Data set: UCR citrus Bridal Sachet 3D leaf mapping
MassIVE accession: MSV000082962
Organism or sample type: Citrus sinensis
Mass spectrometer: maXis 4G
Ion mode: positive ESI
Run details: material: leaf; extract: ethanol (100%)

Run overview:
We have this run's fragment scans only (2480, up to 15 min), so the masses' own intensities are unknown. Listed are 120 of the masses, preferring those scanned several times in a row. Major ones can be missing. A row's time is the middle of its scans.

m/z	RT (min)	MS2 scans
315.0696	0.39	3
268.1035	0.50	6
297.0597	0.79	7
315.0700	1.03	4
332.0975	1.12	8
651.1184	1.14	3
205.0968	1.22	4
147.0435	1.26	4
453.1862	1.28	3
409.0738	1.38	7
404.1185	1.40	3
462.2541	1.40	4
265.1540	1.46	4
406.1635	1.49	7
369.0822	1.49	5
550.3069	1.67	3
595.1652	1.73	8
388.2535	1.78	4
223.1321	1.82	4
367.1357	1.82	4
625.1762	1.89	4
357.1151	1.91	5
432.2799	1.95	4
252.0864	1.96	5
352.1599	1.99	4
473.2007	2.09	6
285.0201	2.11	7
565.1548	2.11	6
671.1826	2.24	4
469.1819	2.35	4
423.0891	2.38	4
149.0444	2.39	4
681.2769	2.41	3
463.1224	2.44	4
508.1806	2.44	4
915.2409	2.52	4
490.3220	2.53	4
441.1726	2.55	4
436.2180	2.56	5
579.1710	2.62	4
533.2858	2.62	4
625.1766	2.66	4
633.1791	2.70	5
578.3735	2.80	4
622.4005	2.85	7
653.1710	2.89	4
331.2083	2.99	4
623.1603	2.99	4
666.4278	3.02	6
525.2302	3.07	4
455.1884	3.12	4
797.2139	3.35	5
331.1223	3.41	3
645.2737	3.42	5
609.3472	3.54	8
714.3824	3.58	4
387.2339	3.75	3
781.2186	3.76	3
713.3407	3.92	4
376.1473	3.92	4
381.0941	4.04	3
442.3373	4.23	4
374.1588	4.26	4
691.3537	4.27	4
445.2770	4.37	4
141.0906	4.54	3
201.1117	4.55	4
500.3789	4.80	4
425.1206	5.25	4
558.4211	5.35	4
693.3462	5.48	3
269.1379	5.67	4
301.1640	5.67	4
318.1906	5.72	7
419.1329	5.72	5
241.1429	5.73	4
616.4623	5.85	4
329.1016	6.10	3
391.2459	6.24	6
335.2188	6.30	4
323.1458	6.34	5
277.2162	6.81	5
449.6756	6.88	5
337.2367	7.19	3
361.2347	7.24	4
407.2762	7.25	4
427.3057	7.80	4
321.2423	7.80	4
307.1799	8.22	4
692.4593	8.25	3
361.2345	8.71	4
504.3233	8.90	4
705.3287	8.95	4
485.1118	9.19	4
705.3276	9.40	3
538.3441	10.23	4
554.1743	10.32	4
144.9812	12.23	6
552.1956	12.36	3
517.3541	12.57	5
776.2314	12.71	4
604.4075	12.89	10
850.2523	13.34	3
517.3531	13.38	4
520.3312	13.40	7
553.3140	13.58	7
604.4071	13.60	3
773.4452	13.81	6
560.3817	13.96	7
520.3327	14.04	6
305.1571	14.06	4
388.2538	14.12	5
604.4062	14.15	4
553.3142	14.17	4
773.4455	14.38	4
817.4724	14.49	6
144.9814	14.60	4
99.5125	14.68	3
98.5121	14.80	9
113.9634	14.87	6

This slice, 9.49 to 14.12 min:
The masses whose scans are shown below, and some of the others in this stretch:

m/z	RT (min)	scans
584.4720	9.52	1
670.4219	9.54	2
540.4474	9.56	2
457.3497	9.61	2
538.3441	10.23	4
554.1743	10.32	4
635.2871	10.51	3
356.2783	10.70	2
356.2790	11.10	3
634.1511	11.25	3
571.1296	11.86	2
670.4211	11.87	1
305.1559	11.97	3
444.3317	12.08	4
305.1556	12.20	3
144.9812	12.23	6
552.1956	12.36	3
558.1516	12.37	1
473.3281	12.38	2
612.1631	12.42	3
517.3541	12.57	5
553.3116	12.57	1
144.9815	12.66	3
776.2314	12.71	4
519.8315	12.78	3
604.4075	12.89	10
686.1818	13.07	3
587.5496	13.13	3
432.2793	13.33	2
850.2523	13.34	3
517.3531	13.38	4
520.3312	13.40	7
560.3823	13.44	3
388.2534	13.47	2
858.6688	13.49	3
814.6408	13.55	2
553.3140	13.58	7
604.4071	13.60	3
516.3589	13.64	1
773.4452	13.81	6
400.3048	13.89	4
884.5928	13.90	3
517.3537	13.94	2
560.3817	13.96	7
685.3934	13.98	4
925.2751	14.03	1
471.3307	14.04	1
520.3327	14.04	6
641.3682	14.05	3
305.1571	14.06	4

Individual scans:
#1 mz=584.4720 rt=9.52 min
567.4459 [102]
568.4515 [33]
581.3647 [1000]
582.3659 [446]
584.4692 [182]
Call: Likely formula C30H62O9 ([M+NH4]+, ion C30H66NO9+). Much of the strong signal is not assigned to this ion.

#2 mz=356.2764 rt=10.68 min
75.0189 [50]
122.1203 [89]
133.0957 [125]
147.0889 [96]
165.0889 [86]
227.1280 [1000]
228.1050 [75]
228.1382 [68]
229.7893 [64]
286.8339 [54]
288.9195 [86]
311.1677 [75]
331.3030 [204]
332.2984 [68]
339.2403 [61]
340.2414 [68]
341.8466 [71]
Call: Best ion formula, uncertain: C20H38NO4+. A better scan would help confirm this. Confidence 0.86.
Peaks: 165.0889: C10H13O2+ | 227.1280: C12H19O4+

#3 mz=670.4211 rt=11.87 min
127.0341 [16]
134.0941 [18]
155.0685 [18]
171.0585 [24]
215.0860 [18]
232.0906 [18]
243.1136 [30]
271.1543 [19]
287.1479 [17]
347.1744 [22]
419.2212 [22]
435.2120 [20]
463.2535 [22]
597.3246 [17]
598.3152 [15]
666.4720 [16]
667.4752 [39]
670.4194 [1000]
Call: The ion is C28H64NO16+. Another ion of the same compound would help confirm this.

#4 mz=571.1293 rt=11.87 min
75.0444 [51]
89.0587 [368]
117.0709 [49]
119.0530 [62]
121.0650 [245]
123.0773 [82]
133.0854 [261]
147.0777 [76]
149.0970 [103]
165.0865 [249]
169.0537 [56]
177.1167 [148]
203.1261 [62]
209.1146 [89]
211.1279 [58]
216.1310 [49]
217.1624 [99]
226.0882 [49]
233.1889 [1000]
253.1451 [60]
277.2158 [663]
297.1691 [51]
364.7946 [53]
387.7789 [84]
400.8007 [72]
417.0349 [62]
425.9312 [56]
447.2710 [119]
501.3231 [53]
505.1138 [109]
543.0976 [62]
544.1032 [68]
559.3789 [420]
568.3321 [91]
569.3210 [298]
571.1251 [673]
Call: Fragments with one fitting formula: 89.0587 C4H9O2+, 75.0444 C3H7O2+. No formula scored well. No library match.

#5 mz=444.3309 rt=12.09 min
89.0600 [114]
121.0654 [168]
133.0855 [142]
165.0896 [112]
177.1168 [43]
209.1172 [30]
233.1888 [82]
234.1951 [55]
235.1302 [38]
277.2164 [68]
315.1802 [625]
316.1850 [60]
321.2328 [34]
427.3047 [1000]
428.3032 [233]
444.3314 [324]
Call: The ion is C24H46NO6+. Confidence 1.00. Class: Benzene and substituted derivatives.
Peaks: 121.0654: C8H9O+ | 165.0896: C10H13O2+ | 233.1888: C16H25O+ | 315.1802: C16H27O6+ | 427.3047: C24H43O6+ (loss of NH3) | 428.3032: C23H42NO6+ (loss of CH4) | 444.3314: C24H46NO6+ precursor

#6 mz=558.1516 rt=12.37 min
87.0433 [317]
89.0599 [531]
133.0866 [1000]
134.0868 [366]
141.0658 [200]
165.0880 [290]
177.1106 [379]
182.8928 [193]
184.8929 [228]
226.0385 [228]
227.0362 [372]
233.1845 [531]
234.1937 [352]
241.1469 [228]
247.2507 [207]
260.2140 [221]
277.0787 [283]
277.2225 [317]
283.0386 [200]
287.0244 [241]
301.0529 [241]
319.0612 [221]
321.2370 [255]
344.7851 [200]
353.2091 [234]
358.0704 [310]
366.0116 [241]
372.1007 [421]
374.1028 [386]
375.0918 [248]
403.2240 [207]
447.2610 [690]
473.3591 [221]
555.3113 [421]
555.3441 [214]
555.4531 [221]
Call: Fragments with one fitting formula: 89.0599 C4H9O2+, 87.0433 C4H7O2+. No formula scored well. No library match.

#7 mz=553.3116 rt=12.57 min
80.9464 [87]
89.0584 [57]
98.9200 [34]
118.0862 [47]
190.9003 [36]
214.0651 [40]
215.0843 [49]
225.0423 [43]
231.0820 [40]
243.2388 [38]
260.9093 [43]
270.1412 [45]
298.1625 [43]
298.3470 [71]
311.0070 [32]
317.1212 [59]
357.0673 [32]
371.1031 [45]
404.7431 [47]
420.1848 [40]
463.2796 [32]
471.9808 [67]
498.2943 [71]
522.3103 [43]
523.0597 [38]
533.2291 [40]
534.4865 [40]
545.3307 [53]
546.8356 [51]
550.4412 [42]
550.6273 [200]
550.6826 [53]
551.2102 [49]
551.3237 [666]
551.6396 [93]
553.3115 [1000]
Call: The ion is C28H50KO8+. Another ion of the same compound would help confirm this.

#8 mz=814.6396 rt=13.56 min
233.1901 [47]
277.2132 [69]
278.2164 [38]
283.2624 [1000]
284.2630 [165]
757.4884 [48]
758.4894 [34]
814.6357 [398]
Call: Likely formula C46H84O10 ([M+NH4]+, ion C46H88NO10+). Confidence 0.94.
Peaks: 233.1901: C16H25O+ | 277.2132: C18H29O2+ | 283.2624: C18H35O2+ | 814.6357: C46H88NO10+ precursor
Chance of each structure for C46H84O10 [M+NH4]+: 0.45 CCCCCCCCCCCCCCCC(=O)OCCOCCOCCOCCOCCOCCOCCOCCOc1ccc(CCCCCCCC)cc1 | 0.55 not listed

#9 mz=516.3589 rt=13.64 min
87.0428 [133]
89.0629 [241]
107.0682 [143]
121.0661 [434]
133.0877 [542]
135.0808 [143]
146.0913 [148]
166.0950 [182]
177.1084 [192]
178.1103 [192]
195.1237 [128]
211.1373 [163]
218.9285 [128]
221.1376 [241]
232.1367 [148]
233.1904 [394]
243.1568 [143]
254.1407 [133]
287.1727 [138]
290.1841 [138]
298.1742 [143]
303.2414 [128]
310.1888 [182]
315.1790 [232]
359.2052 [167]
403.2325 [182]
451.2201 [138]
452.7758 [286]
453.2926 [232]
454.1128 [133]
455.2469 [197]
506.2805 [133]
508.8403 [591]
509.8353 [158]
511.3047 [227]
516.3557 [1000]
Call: Best ion formula, uncertain: C28H51O8+. The selected precursor is its M+1 isotope peak.

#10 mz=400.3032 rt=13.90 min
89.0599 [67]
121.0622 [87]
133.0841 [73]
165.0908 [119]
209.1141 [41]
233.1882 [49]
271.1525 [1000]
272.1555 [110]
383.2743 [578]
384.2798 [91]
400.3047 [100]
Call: [M+NH4]+ of C22H38O5; best candidate, uncertain: Triton X-45(n=4), CC(C)(C)CC(C)(C)c1ccc(OCCOCCOCCOCCO)cc1. Confidence 0.68.
Peaks: 165.0908: C10H13O2+ | 271.1525: C14H23O5+ | 383.2743: C22H39O5+ (loss of NH3) | 400.3047: C22H42NO5+ precursor
Chance of each structure for C22H38O5 [M+NH4]+: 0.68 Triton X-45(n=4), CC(C)(C)CC(C)(C)c1ccc(OCCOCCOCCOCCO)cc1 | 0.03 CCCCCC(C)(C)c1ccc(OCCOCCOCCOCCO)cc1 | 0.29 not listed

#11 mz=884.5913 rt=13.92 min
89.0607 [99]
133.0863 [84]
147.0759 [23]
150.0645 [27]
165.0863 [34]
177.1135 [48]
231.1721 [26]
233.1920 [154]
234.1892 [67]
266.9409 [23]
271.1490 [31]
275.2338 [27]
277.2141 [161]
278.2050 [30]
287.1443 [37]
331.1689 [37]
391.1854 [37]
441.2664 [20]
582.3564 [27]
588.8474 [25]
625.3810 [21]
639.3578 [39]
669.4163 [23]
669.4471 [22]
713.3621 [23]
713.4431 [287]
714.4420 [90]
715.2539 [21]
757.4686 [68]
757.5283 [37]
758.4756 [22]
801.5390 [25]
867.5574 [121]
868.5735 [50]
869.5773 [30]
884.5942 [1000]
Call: Precursor loses NH3 to 867.5574. Fragments with one fitting formula: 89.0607 C4H9O2+. No formula scored well. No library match.

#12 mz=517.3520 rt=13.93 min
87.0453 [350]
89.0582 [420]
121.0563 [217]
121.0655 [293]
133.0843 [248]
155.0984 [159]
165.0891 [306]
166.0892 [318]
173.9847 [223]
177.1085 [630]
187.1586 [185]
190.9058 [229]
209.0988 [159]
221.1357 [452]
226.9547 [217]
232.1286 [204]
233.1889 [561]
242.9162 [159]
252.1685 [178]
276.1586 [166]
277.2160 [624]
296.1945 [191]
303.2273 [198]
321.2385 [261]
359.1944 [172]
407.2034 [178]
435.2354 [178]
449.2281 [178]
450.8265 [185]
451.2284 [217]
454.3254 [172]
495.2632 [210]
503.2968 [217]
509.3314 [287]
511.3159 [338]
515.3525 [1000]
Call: Best ion formula, uncertain: C28H51O8+. The selected precursor is its M+2 isotope peak.

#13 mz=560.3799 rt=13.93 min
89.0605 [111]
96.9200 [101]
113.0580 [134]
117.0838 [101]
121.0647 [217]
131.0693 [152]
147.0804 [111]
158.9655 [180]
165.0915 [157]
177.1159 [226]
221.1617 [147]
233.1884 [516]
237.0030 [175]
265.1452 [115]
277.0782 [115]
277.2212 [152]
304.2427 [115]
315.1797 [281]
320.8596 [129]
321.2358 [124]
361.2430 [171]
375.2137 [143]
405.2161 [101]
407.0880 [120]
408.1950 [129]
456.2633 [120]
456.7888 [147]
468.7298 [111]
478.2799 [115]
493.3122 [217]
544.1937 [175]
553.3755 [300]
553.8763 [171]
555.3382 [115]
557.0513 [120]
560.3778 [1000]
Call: Best ion formula, uncertain: C29H54NO9+. This spectrum alone may not be enough to confirm it.

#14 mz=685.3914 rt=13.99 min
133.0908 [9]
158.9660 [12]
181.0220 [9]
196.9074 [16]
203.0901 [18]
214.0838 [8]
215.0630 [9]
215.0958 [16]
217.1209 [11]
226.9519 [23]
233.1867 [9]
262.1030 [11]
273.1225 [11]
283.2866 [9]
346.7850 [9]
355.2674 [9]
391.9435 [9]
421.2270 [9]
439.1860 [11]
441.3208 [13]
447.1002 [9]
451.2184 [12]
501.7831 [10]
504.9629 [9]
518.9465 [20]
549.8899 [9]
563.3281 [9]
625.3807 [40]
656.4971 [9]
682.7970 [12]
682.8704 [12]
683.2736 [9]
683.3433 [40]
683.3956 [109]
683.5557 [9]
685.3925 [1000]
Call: The ion is C34H62KO11+. Another ion of the same compound would help confirm this.

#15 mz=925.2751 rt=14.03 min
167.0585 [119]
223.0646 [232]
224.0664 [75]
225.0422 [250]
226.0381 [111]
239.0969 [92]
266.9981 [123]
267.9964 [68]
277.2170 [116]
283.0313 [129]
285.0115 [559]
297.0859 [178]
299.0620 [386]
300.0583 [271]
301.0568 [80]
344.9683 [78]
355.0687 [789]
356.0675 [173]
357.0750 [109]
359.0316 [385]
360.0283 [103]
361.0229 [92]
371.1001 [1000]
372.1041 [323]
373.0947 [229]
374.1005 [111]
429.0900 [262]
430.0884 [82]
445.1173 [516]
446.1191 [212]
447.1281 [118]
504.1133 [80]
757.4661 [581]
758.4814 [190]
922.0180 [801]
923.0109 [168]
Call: Reads as siloxane background ion. A better scan would help confirm this. Confidence 0.93.

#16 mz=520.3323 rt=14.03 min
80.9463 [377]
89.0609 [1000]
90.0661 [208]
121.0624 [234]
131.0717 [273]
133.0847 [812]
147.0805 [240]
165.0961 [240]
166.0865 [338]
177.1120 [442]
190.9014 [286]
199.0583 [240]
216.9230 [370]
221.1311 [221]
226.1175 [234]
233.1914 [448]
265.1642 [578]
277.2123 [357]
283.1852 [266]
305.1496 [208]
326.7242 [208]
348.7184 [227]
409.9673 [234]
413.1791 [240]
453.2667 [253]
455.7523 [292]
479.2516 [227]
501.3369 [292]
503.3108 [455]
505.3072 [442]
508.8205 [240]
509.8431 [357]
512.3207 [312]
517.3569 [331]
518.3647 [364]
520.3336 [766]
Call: Best ion formula, uncertain: C22H50NO12+.

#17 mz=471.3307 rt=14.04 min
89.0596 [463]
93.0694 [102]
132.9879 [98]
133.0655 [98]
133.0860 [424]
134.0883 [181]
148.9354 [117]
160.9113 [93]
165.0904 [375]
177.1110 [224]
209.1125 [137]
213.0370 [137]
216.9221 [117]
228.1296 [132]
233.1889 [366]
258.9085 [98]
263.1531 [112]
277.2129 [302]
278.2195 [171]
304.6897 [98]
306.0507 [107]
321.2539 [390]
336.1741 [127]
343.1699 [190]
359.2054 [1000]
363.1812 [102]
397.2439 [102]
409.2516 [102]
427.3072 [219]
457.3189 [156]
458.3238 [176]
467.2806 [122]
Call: Best ion formula, uncertain: C26H47O7+. Confidence 0.60.
Peaks: 93.0694: C7H9+ | 133.0655: C9H9O+ | 165.0904: C10H13O2+ | 213.0370: C9H9O6+ | 233.1889: C16H25O+ | 277.2129: C18H29O2+ | 321.2539: C24H33+ | 359.2054: C18H31O7+ | 427.3072: C24H43O6+ (loss of C2H4O)
Chance of each structure for C26H46O7 [M+H]+: 0.19 CCCCCCCCc1ccc(OCCOCCOCCOCCOCCOCCO)cc1 | 0.08 CCCCCCCCOCCOCCOCCOCCOCCOCCOc1ccccc1 | 0.04 CC(C)CCCCCc1ccccc1OCCOCCOCCOCCOCCOCCO | 0.69 not listed

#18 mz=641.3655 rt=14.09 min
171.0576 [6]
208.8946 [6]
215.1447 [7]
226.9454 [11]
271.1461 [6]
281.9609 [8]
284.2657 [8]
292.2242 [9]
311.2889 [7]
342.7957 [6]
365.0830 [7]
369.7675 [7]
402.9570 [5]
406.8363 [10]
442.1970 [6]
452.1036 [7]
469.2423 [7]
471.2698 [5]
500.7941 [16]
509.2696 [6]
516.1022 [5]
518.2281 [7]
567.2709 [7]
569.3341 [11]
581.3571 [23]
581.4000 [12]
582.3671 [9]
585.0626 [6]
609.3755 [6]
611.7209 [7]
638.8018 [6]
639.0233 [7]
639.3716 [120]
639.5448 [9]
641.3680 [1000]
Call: The ion is C32H58KO10+. Another ion of the same compound would help confirm this.

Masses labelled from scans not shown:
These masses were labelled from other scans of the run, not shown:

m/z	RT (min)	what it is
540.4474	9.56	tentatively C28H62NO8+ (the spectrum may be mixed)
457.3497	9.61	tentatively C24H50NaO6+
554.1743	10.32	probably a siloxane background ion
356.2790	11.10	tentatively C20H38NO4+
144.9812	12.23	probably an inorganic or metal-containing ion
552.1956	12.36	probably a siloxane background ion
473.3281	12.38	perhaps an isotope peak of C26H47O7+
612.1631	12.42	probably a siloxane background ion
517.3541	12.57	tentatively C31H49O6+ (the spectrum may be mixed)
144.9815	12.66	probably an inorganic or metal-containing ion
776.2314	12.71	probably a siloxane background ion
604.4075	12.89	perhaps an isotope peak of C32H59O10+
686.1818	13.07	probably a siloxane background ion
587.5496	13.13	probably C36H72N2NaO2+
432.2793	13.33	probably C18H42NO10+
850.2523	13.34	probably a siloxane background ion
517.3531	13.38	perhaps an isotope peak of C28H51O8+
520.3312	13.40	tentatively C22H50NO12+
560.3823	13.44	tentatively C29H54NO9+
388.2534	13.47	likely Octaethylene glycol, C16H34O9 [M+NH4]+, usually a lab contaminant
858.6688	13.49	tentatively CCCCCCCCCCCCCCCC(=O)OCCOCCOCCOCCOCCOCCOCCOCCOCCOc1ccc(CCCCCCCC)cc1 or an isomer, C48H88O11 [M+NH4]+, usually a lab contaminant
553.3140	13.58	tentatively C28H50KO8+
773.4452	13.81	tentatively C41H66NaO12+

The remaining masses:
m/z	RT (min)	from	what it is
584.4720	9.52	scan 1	probably C30H62O9 [M+NH4]+ (the spectrum may be mixed)
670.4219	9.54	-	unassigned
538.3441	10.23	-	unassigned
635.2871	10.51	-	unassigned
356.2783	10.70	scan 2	tentatively C20H38NO4+
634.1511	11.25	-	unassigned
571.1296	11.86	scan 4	unassigned
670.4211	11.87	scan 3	probably C28H64NO16+
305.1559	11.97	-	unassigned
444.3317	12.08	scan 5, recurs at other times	C24H46NO6+ (perhaps background, or a peak's tail)
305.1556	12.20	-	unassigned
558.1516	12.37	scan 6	unassigned
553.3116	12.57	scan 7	probably C28H50KO8+
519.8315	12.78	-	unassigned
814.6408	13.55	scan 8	probably C46H84O10 [M+NH4]+
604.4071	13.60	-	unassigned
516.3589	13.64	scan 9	perhaps an isotope peak of C28H51O8+
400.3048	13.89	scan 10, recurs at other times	tentatively Triton X-45(n=4), C22H38O5 [M+NH4]+, usually a lab contaminant (perhaps background, or a peak's tail)
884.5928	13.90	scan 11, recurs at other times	unassigned (perhaps background, or a peak's tail)
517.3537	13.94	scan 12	perhaps an isotope peak of C28H51O8+
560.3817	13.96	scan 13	tentatively C29H54NO9+
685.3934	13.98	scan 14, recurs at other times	probably C34H62KO11+ (perhaps background, or a peak's tail)
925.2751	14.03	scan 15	probably a siloxane background ion
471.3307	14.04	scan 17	tentatively C26H47O7+
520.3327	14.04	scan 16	tentatively C22H50NO12+
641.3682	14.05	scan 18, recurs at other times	probably C32H58KO10+ (perhaps background, or a peak's tail)
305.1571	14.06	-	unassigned